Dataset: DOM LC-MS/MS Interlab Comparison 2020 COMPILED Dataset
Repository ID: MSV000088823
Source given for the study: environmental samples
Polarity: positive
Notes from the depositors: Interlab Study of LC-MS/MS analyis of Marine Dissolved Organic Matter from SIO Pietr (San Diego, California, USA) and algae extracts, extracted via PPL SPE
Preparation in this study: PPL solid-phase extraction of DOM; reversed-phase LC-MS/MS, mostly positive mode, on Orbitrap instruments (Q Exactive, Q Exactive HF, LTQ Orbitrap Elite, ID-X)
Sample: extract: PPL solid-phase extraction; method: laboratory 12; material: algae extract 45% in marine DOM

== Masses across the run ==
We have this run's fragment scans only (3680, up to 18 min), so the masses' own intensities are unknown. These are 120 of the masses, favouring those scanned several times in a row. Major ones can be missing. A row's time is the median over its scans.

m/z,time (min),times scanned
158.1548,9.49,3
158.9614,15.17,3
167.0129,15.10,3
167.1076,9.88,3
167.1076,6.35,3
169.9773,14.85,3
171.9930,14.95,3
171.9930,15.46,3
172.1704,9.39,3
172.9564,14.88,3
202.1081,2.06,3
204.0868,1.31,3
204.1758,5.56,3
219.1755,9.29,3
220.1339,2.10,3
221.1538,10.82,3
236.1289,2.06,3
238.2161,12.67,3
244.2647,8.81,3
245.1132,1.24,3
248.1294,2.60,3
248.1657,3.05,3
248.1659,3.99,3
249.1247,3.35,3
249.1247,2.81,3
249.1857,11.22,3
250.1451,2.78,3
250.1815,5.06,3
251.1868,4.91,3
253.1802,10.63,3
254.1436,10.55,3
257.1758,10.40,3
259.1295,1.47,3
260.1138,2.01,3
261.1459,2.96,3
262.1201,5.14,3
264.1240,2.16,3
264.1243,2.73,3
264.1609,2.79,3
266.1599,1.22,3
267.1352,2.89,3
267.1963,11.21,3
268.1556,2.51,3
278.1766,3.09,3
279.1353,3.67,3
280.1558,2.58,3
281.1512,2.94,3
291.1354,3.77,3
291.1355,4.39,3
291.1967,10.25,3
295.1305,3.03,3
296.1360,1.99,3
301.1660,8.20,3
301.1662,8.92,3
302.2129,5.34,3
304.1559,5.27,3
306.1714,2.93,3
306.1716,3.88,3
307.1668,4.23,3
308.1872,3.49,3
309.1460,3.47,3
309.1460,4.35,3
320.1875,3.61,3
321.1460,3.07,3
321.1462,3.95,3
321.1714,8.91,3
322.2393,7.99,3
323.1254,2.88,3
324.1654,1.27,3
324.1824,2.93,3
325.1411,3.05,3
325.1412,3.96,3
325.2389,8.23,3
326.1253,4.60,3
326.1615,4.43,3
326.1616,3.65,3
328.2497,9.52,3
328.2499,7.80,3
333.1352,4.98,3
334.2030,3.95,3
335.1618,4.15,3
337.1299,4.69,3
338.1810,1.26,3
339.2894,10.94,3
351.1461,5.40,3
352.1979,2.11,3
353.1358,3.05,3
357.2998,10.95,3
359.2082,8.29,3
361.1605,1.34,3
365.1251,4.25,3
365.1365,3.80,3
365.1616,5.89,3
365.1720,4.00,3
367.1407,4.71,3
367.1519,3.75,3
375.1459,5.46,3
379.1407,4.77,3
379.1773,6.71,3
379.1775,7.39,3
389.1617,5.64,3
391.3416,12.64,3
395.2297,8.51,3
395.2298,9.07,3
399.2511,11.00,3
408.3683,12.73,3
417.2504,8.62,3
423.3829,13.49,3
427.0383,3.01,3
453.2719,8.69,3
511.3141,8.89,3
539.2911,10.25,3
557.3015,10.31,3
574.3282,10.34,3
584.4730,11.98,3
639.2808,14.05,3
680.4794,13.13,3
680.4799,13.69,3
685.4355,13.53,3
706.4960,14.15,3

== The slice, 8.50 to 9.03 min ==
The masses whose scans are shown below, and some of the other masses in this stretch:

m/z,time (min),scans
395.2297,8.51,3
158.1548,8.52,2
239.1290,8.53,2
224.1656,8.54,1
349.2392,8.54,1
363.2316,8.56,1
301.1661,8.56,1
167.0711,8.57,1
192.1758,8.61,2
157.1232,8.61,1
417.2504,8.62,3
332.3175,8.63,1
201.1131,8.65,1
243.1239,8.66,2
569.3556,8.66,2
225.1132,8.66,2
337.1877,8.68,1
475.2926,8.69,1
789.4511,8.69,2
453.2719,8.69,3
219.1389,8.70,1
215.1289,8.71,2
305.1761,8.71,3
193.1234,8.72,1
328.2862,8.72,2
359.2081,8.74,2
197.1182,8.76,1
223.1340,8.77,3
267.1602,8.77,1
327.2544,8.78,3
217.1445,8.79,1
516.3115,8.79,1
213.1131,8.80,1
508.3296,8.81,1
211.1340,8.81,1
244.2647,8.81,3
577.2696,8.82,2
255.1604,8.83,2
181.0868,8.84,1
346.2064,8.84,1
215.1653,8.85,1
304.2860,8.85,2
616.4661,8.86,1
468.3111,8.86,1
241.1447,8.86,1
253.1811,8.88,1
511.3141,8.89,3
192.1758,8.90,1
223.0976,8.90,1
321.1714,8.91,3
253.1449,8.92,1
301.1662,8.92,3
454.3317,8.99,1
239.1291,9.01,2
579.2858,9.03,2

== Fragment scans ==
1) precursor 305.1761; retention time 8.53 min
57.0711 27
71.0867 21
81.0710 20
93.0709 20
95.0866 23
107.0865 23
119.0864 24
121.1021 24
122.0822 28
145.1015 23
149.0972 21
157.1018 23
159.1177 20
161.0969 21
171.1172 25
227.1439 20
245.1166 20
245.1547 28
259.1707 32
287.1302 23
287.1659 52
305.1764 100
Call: The ion is C18H25O4+.
Peak formulas, by exact mass: m/z 305.1764 C18H25O4+ precursor | m/z 287.1659 C18H23O3+ loss of H2O | m/z 259.1707 C17H23O2+ loss of CH2O2 | m/z 245.1547 C16H21O2+ loss of C2H4O2 | m/z 227.1439 C16H19O+ loss of C2H6O3 | m/z 171.1172 C13H15+ | m/z 161.0969 C11H13O+ | m/z 159.1177 C12H15+ | m/z 157.1018 C12H13+ | m/z 149.0972 C10H13O+ | m/z 145.1015 C11H13+ | m/z 119.0864 C9H11+ | m/z 107.0865 C8H11+ | m/z 95.0866 C7H11+ | m/z 93.0709 C7H9+ | m/z 81.0710 C6H9+ | m/z 71.0867 C5H11+ | m/z 57.0711 C4H9+

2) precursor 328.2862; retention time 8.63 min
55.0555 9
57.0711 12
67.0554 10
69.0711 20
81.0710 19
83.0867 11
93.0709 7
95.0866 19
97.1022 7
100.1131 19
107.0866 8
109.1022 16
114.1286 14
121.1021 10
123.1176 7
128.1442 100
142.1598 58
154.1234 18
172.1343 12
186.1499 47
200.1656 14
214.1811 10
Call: The ion is C19H38NO3+.
Peak formulas, by exact mass: m/z 214.1811 C12H24NO2+ | m/z 200.1656 C11H22NO2+ | m/z 186.1499 C10H20NO2+ | m/z 172.1343 C9H18NO2+ | m/z 154.1234 C9H16NO+ | m/z 123.1176 C9H15+ | m/z 109.1022 C8H13+ | m/z 107.0866 C8H11+ | m/z 97.1022 C7H13+ | m/z 95.0866 C7H11+ | m/z 93.0709 C7H9+ | m/z 83.0867 C6H11+ | m/z 81.0710 C6H9+ | m/z 69.0711 C5H9+ | m/z 67.0554 C5H7+ | m/z 57.0711 C4H9+ | m/z 55.0555 C4H7+

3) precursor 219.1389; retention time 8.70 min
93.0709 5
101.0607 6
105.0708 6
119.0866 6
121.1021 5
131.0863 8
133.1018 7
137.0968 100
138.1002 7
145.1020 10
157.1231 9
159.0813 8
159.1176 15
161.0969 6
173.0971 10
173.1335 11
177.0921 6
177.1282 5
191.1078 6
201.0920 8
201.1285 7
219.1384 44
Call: The ion is C14H19O2+.
Peak formulas, by exact mass: m/z 219.1384 C14H19O2+ precursor | m/z 201.1285 C14H17O+ loss of H2O | m/z 191.1078 C12H15O2+ loss of C2H4 | m/z 177.1282 C12H17O+ loss of C2H2O | m/z 177.0921 C11H13O2+ loss of C3H6 | m/z 173.1335 C13H17+ loss of CH2O2 | m/z 173.0971 C12H13O+ loss of C2H6O | m/z 161.0969 C11H13O+ loss of C3H6O | m/z 159.1176 C12H15+ loss of C2H4O2 | m/z 159.0813 C11H11O+ loss of C3H8O | m/z 145.1020 C11H13+ loss of C3H6O2 | m/z 137.0968 C9H13O+ loss of C5H6O | m/z 131.0863 C10H11+ loss of C4H8O2 | m/z 119.0866 C9H11+ | m/z 105.0708 C8H9+ | m/z 101.0607 C5H9O2+ | m/z 93.0709 C7H9+

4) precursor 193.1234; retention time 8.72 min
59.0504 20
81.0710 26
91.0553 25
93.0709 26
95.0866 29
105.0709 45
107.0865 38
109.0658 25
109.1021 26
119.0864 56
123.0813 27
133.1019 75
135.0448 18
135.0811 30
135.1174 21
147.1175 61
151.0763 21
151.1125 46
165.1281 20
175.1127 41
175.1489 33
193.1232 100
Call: The ion is C12H17O2+.
Peak formulas, by exact mass: m/z 193.1232 C12H17O2+ precursor | m/z 175.1127 C12H15O+ loss of H2O | m/z 165.1281 C11H17O+ loss of CO | m/z 151.1125 C10H15O+ loss of C2H2O | m/z 151.0763 C9H11O2+ loss of C3H6 | m/z 147.1175 C11H15+ loss of CH2O2 | m/z 135.1174 C10H15+ loss of C2H2O2 | m/z 135.0448 C8H7O2+ loss of C4H10 | m/z 119.0864 C9H11+ loss of C3H6O2 | m/z 109.1021 C8H13+ loss of C4H4O2 | m/z 109.0658 C7H9O+ loss of C5H8O | m/z 107.0865 C8H11+ loss of C4H6O2 | m/z 105.0709 C8H9+ loss of C4H8O2 | m/z 95.0866 C7H11+ loss of C5H6O2 | m/z 93.0709 C7H9+ | m/z 91.0553 C7H7+ | m/z 81.0710 C6H9+ | m/z 59.0504 C3H7O+

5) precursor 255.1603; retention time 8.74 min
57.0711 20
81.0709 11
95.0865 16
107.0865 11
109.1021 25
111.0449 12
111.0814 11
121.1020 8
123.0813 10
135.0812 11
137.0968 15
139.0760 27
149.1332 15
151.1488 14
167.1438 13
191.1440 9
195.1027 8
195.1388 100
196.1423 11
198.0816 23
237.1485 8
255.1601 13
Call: The ion is C14H23O4+.
Peak formulas, by exact mass: m/z 255.1601 C14H23O4+ precursor | m/z 237.1485 C14H21O3+ loss of H2O | m/z 195.1388 C12H19O2+ loss of C2H4O2 | m/z 195.1027 C11H15O3+ loss of C3H8O | m/z 191.1440 C13H19O+ loss of CH2O2 + H2O | m/z 167.1438 C11H19O+ loss of C3H4O3 | m/z 151.1488 C11H19+ | m/z 149.1332 C11H17+ | m/z 139.0760 C8H11O2+ | m/z 137.0968 C9H13O+ | m/z 111.0814 C7H11O+ | m/z 111.0449 C6H7O2+ | m/z 109.1021 C8H13+ | m/z 107.0865 C8H11+ | m/z 95.0865 C7H11+ | m/z 81.0709 C6H9+ | m/z 57.0711 C4H9+

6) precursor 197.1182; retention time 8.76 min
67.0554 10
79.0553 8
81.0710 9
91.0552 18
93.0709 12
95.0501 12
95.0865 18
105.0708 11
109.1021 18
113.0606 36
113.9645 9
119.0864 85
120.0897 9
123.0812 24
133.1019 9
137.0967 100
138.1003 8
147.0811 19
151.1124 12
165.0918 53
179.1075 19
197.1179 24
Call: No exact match. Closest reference: Methyl jasmonate, CCC=CCC1C(=O)CCC1CC(=O)OC ([M+H]+ 225.1485), shifted by -28.0313 (-C2H4). 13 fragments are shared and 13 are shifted. That gives C11H16O3 ([M+H]+). Treat the relationship as a lead only.
Peak formulas, by exact mass: m/z 197.1179 C11H17O3+ precursor | m/z 179.1075 C11H15O2+ loss of H2O | m/z 165.0918 C10H13O2+ loss of CH4O | m/z 151.1124 C10H15O+ loss of CH2O2 | m/z 147.0811 C10H11O+ | m/z 137.0967 C9H13O+ loss of C2H4O2 | m/z 119.0864 C9H11+ loss of C2H6O3 | m/z 109.1021 C8H13+ loss of C3H4O3 | m/z 105.0708 C8H9+ loss of C3H8O3 | m/z 95.0865 C7H11+ | m/z 95.0501 C6H7O+ | m/z 93.0709 C7H9+ | m/z 91.0552 C7H7+ | m/z 81.0710 C6H9+ | m/z 79.0553 C6H7+ | m/z 67.0554 C5H7+

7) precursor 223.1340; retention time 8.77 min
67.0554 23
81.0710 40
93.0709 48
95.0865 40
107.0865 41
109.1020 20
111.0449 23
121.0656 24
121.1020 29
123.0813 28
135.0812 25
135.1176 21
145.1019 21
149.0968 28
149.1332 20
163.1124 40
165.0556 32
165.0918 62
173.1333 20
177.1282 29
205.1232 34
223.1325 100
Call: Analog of Eremofortin B (C=C(C)C1CC2(C)C(=CC1=O)C1OC1C(O)C2C); mass difference -26.0157, -C2H2. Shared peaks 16, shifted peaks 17. Likely C13H18O3, observed as [M+H]+. The link is tentative.
Peak formulas, by exact mass: m/z 223.1325 C13H19O3+ precursor | m/z 177.1282 C12H17O+ loss of CH2O2 | m/z 165.0918 C10H13O2+ loss of C3H6O | m/z 163.1124 C11H15O+ loss of C2H4O2 | m/z 149.1332 C11H17+ loss of C2H2O3 | m/z 149.0968 C10H13O+ loss of C3H6O2 | m/z 145.1019 C11H13+ loss of C2H6O3 | m/z 135.1176 C10H15+ loss of C3H4O3 | m/z 121.0656 C8H9O+ | m/z 111.0449 C6H7O2+ | m/z 109.1020 C8H13+ | m/z 107.0865 C8H11+ | m/z 95.0865 C7H11+ | m/z 93.0709 C7H9+ | m/z 81.0710 C6H9+ | m/z 67.0554 C5H7+

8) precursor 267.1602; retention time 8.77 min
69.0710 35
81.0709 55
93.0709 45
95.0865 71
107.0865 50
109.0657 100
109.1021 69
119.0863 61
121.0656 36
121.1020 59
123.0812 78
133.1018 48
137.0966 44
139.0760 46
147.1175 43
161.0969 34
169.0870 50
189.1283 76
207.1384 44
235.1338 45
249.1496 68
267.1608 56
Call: The ion is C15H23O4+.
Peak formulas, by exact mass: m/z 267.1608 C15H23O4+ precursor | m/z 249.1496 C15H21O3+ loss of H2O | m/z 235.1338 C14H19O3+ loss of CH4O | m/z 207.1384 C13H19O2+ loss of C2H4O2 | m/z 189.1283 C13H17O+ loss of C2H6O3 | m/z 169.0870 C9H13O3+ loss of C6H10O | m/z 161.0969 C11H13O+ | m/z 147.1175 C11H15+ | m/z 139.0760 C8H11O2+ | m/z 137.0966 C9H13O+ | m/z 121.0656 C8H9O+ | m/z 119.0863 C9H11+ | m/z 109.1021 C8H13+ | m/z 109.0657 C7H9O+ | m/z 107.0865 C8H11+ | m/z 95.0865 C7H11+ | m/z 93.0709 C7H9+ | m/z 81.0709 C6H9+ | m/z 69.0710 C5H9+

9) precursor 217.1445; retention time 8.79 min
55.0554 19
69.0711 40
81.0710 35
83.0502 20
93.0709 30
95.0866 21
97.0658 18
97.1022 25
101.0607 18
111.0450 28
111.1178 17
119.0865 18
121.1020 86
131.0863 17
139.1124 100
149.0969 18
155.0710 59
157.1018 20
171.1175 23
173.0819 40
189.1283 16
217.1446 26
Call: Likely formula C11H20O4 ([M+H]+, ion C11H21O4+).
Ranked candidates for C11H20O4 [M+H]+: 0.07 Undecanedioic acid, O=C(O)CCCCCCCCCC(=O)O | 0.06 10-Methoxy-10-oxodecanoic acid, COC(=O)CCCCCCCCC(=O)O | 0.87 other
Peak formulas, by exact mass: m/z 217.1446 C11H21O4+ precursor | m/z 173.0819 C8H13O4+ loss of C3H8 | m/z 155.0710 C8H11O3+ | m/z 149.0969 C10H13O+ | m/z 139.1124 C9H15O+ loss of C2H6O3 | m/z 131.0863 C10H11+ | m/z 119.0865 C9H11+ | m/z 111.1178 C8H15+ | m/z 111.0450 C6H7O2+ | m/z 101.0607 C5H9O2+ | m/z 97.1022 C7H13+ | m/z 97.0658 C6H9O+ | m/z 95.0866 C7H11+ | m/z 93.0709 C7H9+ | m/z 83.0502 C5H7O+ | m/z 81.0710 C6H9+ | m/z 69.0711 C5H9+ | m/z 55.0554 C4H7+

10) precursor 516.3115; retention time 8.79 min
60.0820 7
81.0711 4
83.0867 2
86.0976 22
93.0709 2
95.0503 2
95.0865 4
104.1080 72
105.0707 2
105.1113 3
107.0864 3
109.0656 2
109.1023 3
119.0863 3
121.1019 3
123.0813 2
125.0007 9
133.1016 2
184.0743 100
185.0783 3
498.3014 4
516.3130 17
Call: Fragments are those of a lysophosphatidylcholine. Mass fits LPC 18:4, C26H46NO7P, as [M+H]+. Double-bond position and branching are not determined.
Peak formulas, by exact mass: m/z 516.3130 C26H47NO7P+ precursor | m/z 498.3014 C26H45NO6P+ loss of H2O | m/z 184.0743 C5H15NO4P+ | m/z 125.0007 C2H6O4P+ | m/z 104.1080 C5H14NO+ | m/z 86.0976 C5H12N+ | m/z 60.0820 C3H10N+

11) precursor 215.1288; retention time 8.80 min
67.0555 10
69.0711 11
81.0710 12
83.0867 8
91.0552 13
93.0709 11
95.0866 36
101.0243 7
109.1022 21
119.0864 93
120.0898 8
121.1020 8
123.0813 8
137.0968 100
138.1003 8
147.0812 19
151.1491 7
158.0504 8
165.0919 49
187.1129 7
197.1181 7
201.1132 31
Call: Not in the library, but it fragments like 10-Methoxy-10-oxodecanoic acid (COC(=O)CCCCCCCCC(=O)O) offset by -2.0157 = -H2. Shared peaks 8, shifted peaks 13. Formula C11H18O4, [M+H]+. The link is tentative.
Peak formulas, by exact mass: m/z 201.1132 C10H17O4+ loss of CH2 | m/z 165.0919 C10H13O2+ | m/z 147.0812 C10H11O+ | m/z 137.0968 C9H13O+ loss of C2H6O3 | m/z 119.0864 C9H11+ | m/z 109.1022 C8H13+ | m/z 95.0866 C7H11+ | m/z 93.0709 C7H9+ | m/z 91.0552 C7H7+ | m/z 83.0867 C6H11+ | m/z 81.0710 C6H9+ | m/z 69.0711 C5H9+ | m/z 67.0555 C5H7+

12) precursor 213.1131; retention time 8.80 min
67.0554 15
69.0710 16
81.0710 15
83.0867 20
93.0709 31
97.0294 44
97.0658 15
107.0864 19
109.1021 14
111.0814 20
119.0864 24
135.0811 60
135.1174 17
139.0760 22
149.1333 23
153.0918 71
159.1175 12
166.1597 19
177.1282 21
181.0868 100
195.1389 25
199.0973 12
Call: The ion is C11H17O4+.
Peak formulas, by exact mass: m/z 199.0973 C10H15O4+ loss of CH2 | m/z 181.0868 C10H13O3+ loss of CH4O | m/z 153.0918 C9H13O2+ loss of C2H4O2 | m/z 139.0760 C8H11O2+ loss of C3H6O2 | m/z 135.1174 C10H15+ loss of CH2O4 | m/z 119.0864 C9H11+ loss of C2H6O4 | m/z 111.0814 C7H11O+ | m/z 109.1021 C8H13+ | m/z 107.0864 C8H11+ | m/z 97.0658 C6H9O+ | m/z 97.0294 C5H5O2+ | m/z 93.0709 C7H9+ | m/z 83.0867 C6H11+ | m/z 81.0710 C6H9+ | m/z 69.0710 C5H9+ | m/z 67.0554 C5H7+

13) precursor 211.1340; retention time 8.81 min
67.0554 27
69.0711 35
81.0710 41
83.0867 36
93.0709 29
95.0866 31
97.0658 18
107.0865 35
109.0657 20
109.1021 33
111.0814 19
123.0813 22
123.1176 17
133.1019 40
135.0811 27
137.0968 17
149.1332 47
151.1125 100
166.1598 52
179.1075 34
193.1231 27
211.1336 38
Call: Likely formula C12H18O3 ([M+H]+, ion C12H19O3+).
Peak formulas, by exact mass: m/z 211.1336 C12H19O3+ precursor | m/z 193.1231 C12H17O2+ loss of H2O | m/z 179.1075 C11H15O2+ loss of CH4O | m/z 151.1125 C10H15O+ loss of C2H4O2 | m/z 149.1332 C11H17+ loss of CH2O3 | m/z 137.0968 C9H13O+ loss of C3H6O2 | m/z 123.1176 C9H15+ loss of C3H4O3 | m/z 111.0814 C7H11O+ | m/z 109.1021 C8H13+ | m/z 109.0657 C7H9O+ | m/z 107.0865 C8H11+ | m/z 97.0658 C6H9O+ | m/z 95.0866 C7H11+ | m/z 93.0709 C7H9+ | m/z 83.0867 C6H11+ | m/z 81.0710 C6H9+ | m/z 69.0711 C5H9+ | m/z 67.0554 C5H7+

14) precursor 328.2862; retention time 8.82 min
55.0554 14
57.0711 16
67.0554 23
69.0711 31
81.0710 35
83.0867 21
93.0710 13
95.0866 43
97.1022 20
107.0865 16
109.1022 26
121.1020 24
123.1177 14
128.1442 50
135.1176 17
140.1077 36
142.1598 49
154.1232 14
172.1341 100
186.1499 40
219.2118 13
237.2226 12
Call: The ion is C19H38NO3+.
Peak formulas, by exact mass: m/z 237.2226 C16H29O+ loss of C3H9NO2 | m/z 219.2118 C16H27+ | m/z 186.1499 C10H20NO2+ | m/z 172.1341 C9H18NO2+ | m/z 154.1232 C9H16NO+ | m/z 135.1176 C10H15+ | m/z 123.1177 C9H15+ | m/z 109.1022 C8H13+ | m/z 107.0865 C8H11+ | m/z 97.1022 C7H13+ | m/z 95.0866 C7H11+ | m/z 93.0710 C7H9+ | m/z 83.0867 C6H11+ | m/z 81.0710 C6H9+ | m/z 69.0711 C5H9+ | m/z 67.0554 C5H7+ | m/z 57.0711 C4H9+ | m/z 55.0554 C4H7+

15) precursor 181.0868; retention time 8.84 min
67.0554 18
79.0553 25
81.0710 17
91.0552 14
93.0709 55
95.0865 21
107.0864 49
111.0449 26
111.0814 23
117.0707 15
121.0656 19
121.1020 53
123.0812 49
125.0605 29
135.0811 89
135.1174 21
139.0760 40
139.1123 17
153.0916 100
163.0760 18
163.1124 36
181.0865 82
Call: The ion is C10H13O3+.
Peak formulas, by exact mass: m/z 181.0865 C10H13O3+ precursor | m/z 163.0760 C10H11O2+ loss of H2O | m/z 153.0916 C9H13O2+ loss of CO | m/z 139.0760 C8H11O2+ loss of C2H2O | m/z 125.0605 C7H9O2+ loss of C3H4O | m/z 121.0656 C8H9O+ loss of C2H4O2 | m/z 117.0707 C9H9+ loss of CH2O2 + H2O | m/z 111.0814 C7H11O+ loss of C3H2O2 | m/z 111.0449 C6H7O2+ loss of C4H6O | m/z 107.0864 C8H11+ loss of C2H2O3 | m/z 95.0865 C7H11+ loss of C3H2O3 | m/z 93.0709 C7H9+ loss of C3H4O3 | m/z 91.0552 C7H7+ loss of C3H6O3 | m/z 81.0710 C6H9+ | m/z 79.0553 C6H7+ | m/z 67.0554 C5H7+

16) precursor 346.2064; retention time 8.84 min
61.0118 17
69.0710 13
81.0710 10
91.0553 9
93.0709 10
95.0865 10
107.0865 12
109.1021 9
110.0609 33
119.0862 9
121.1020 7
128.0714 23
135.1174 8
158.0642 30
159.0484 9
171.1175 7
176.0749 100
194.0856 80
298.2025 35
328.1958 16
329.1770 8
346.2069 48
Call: Best ion formula, uncertain: C17H32NO4S+.
Peak formulas, by exact mass: m/z 346.2069 C17H32NO4S+ precursor | m/z 328.1958 C17H30NO3S+ loss of H2O | m/z 298.2025 C16H28NO4+ loss of CH4S | m/z 194.0856 C7H16NO3S+ | m/z 176.0749 C7H14NO2S+ | m/z 171.1175 C13H15+ | m/z 159.0484 C7H11O2S+ | m/z 158.0642 C7H12NOS+ | m/z 135.1174 C10H15+ | m/z 128.0714 C6H10NO2+ | m/z 119.0862 C9H11+ | m/z 110.0609 C6H8NO+ | m/z 109.1021 C8H13+ | m/z 107.0865 C8H11+ | m/z 95.0865 C7H11+ | m/z 93.0709 C7H9+ | m/z 91.0553 C7H7+ | m/z 81.0710 C6H9+ | m/z 69.0710 C5H9+ | m/z 61.0118 C2H5S+

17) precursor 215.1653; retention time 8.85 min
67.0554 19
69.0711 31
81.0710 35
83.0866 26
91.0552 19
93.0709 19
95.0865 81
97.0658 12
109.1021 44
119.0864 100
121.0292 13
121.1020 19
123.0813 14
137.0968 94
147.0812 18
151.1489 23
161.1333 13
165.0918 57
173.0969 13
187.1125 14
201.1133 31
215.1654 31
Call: Likely formula C12H22O3 ([M+H]+, ion C12H23O3+).
Peak formulas, by exact mass: m/z 215.1654 C12H23O3+ precursor | m/z 161.1333 C12H17+ loss of 3 H2O | m/z 151.1489 C11H19+ loss of CH2O2 + H2O | m/z 137.0968 C9H13O+ | m/z 119.0864 C9H11+ | m/z 109.1021 C8H13+ | m/z 97.0658 C6H9O+ | m/z 95.0865 C7H11+ | m/z 93.0709 C7H9+ | m/z 91.0552 C7H7+ | m/z 83.0866 C6H11+ | m/z 81.0710 C6H9+ | m/z 69.0711 C5H9+ | m/z 67.0554 C5H7+

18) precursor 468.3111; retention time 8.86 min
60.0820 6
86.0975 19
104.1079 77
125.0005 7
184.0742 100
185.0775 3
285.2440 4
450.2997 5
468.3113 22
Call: Lipid: LPC 14:0 (C22H46NO7P, [M+H]+).
Peak formulas, by exact mass: m/z 468.3113 C22H47NO7P+ precursor | m/z 450.2997 C22H45NO6P+ loss of H2O | m/z 184.0742 C5H15NO4P+ | m/z 125.0005 C2H6O4P+ | m/z 104.1079 C5H14NO+ | m/z 86.0975 C5H12N+ | m/z 60.0820 C3H10N+

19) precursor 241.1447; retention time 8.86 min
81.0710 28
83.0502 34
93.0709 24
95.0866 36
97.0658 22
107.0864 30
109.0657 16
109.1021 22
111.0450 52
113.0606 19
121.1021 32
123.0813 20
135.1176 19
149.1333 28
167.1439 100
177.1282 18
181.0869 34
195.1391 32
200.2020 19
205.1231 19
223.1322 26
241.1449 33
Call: The ion is C13H21O4+.
Peak formulas, by exact mass: m/z 241.1449 C13H21O4+ precursor | m/z 205.1231 C13H17O2+ loss of 2 H2O | m/z 195.1391 C12H19O2+ loss of CH2O2 | m/z 181.0869 C10H13O3+ loss of C3H8O | m/z 177.1282 C12H17O+ loss of CH2O2 + H2O | m/z 167.1439 C11H19O+ loss of C2H2O3 | m/z 149.1333 C11H17+ loss of C2H4O4 | m/z 135.1176 C10H15+ | m/z 113.0606 C6H9O2+ | m/z 111.0450 C6H7O2+ | m/z 109.1021 C8H13+ | m/z 109.0657 C7H9O+ | m/z 107.0864 C8H11+ | m/z 97.0658 C6H9O+ | m/z 95.0866 C7H11+ | m/z 93.0709 C7H9+ | m/z 83.0502 C5H7O+ | m/z 81.0710 C6H9+

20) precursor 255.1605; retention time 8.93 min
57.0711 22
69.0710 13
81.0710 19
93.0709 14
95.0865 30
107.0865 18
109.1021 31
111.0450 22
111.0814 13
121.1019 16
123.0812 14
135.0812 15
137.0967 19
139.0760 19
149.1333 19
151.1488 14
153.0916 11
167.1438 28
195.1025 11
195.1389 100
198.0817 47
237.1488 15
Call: Likely formula C14H22O4 ([M+H]+, ion C14H23O4+).
Peak formulas, by exact mass: m/z 237.1488 C14H21O3+ loss of H2O | m/z 195.1389 C12H19O2+ loss of C2H4O2 | m/z 195.1025 C11H15O3+ loss of C3H8O | m/z 167.1438 C11H19O+ loss of C3H4O3 | m/z 153.0916 C9H13O2+ | m/z 151.1488 C11H19+ | m/z 149.1333 C11H17+ | m/z 139.0760 C8H11O2+ | m/z 137.0967 C9H13O+ | m/z 111.0814 C7H11O+ | m/z 111.0450 C6H7O2+ | m/z 109.1021 C8H13+ | m/z 107.0865 C8H11+ | m/z 95.0865 C7H11+ | m/z 93.0709 C7H9+ | m/z 81.0710 C6H9+ | m/z 69.0710 C5H9+ | m/z 57.0711 C4H9+

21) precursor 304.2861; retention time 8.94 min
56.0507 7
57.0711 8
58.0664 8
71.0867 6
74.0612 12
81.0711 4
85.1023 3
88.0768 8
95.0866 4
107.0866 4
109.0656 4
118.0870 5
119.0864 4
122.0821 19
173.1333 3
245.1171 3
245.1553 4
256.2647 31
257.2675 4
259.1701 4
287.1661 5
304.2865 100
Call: The ion is C17H38NO3+.
Peak formulas, by exact mass: m/z 304.2865 C17H38NO3+ precursor | m/z 256.2647 C16H34NO+ loss of CH4O2 | m/z 122.0821 C4H12NO3+ | m/z 119.0864 C9H11+ | m/z 118.0870 C5H12NO2+ | m/z 109.0656 C7H9O+ | m/z 107.0866 C8H11+ | m/z 95.0866 C7H11+ | m/z 88.0768 C4H10NO+ | m/z 85.1023 C6H13+ | m/z 81.0711 C6H9+ | m/z 74.0612 C3H8NO+ | m/z 71.0867 C5H11+ | m/z 58.0664 C3H8N+ | m/z 57.0711 C4H9+ | m/z 56.0507 C3H6N+

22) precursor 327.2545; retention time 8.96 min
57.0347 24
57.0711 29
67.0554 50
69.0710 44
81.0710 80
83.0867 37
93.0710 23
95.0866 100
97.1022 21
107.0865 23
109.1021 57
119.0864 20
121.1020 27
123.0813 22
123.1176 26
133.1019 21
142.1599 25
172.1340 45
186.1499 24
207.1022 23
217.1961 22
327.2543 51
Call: The ion is C19H35O4+.
Peak formulas, by exact mass: m/z 327.2543 C19H35O4+ precursor | m/z 217.1961 C16H25+ | m/z 123.1176 C9H15+ | m/z 119.0864 C9H11+ | m/z 109.1021 C8H13+ | m/z 107.0865 C8H11+ | m/z 97.1022 C7H13+ | m/z 95.0866 C7H11+ | m/z 93.0710 C7H9+ | m/z 83.0867 C6H11+ | m/z 81.0710 C6H9+ | m/z 69.0710 C5H9+ | m/z 67.0554 C5H7+ | m/z 57.0711 C4H9+ | m/z 57.0347 C3H5O+

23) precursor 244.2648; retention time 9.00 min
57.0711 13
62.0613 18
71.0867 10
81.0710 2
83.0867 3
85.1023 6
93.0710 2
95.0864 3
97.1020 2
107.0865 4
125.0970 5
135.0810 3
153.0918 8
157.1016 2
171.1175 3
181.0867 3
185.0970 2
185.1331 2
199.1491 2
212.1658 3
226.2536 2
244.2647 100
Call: [M+H]+ of C15H33NO; a weak lead is 2-(tridecan-2-ylamino)ethanol, CCCCCCCCCCCC(C)NCCO or something close to it.
Ranked candidates for C15H33NO [M+H]+: 0.22 2-(tridecan-2-ylamino)ethanol, CCCCCCCCCCCC(C)NCCO | 0.10 1-(tridecan-2-ylamino)ethanol, CCCCCCCCCCCC(C)NC(C)O | 0.68 other
Peak formulas, by exact mass: m/z 244.2647 C15H34NO+ precursor | m/z 226.2536 C15H32N+ loss of H2O | m/z 97.1020 C7H13+ | m/z 95.0864 C7H11+ | m/z 85.1023 C6H13+ | m/z 83.0867 C6H11+ | m/z 81.0710 C6H9+ | m/z 71.0867 C5H11+ | m/z 62.0613 C2H8NO+ | m/z 57.0711 C4H9+

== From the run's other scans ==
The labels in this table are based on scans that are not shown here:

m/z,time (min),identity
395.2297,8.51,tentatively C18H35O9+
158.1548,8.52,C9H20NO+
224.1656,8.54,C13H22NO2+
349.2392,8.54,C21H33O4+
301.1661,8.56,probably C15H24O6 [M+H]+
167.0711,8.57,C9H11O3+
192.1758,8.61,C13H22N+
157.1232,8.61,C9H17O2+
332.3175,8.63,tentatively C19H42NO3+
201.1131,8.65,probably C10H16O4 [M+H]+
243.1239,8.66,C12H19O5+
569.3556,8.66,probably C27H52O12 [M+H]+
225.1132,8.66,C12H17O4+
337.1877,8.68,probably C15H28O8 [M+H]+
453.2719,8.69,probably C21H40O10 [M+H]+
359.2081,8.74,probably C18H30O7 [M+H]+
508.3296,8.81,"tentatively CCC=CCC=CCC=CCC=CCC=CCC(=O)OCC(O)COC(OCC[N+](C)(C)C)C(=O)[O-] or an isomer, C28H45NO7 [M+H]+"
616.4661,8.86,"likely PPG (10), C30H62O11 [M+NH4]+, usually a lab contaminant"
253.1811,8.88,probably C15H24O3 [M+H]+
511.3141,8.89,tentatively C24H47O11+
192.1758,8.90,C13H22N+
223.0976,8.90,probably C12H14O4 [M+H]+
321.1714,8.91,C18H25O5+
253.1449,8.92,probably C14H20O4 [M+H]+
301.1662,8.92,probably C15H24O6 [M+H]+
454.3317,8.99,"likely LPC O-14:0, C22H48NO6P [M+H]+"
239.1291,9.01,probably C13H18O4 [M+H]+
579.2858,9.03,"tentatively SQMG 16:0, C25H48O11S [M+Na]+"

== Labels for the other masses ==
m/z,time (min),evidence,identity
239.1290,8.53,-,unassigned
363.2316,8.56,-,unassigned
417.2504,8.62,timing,probably [M+H-2H2O]+ of the molecule that gives 453.2719 (C21H40O10)
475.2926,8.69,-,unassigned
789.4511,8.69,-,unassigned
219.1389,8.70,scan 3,C14H19O2+
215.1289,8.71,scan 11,probably C11H18O4 [M+H]+
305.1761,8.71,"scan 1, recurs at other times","C18H25O4+ (perhaps background, or a peak's tail)"
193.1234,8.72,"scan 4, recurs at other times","C12H17O2+ (perhaps background, or a peak's tail)"
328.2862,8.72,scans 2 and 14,C19H38NO3+
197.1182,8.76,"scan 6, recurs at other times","probably C11H16O3 [M+H]+ (perhaps background, or a peak's tail)"
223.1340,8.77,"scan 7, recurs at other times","probably C13H18O3 [M+H]+ (perhaps background, or a peak's tail)"
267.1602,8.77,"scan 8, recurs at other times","C15H23O4+ (perhaps background, or a peak's tail)"
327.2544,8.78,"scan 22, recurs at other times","C19H35O4+ (perhaps background, or a peak's tail)"
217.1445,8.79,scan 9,probably C11H20O4 [M+H]+
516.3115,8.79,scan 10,"LPC 18:4, C26H46NO7P [M+H]+"
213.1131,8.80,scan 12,C11H17O4+
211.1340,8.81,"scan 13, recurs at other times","probably C12H18O3 [M+H]+ (perhaps background, or a peak's tail)"
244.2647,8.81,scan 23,"tentatively 2-(tridecan-2-ylamino)ethanol or an isomer, C15H33NO [M+H]+, usually a lab contaminant"
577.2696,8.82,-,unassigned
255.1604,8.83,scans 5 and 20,probably C14H22O4 [M+H]+
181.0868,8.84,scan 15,C10H13O3+
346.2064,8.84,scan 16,tentatively C17H32NO4S+
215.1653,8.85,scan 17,probably C12H22O3 [M+H]+
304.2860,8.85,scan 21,C17H38NO3+
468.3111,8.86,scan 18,"LPC 14:0, C22H46NO7P [M+H]+"
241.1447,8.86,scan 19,C13H21O4+

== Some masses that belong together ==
- At 8.69 min, 2 masses probably come from one molecule, C21H40O10: 453.2719 [M+H]+ and 417.2504 [M+H-2H2O]+.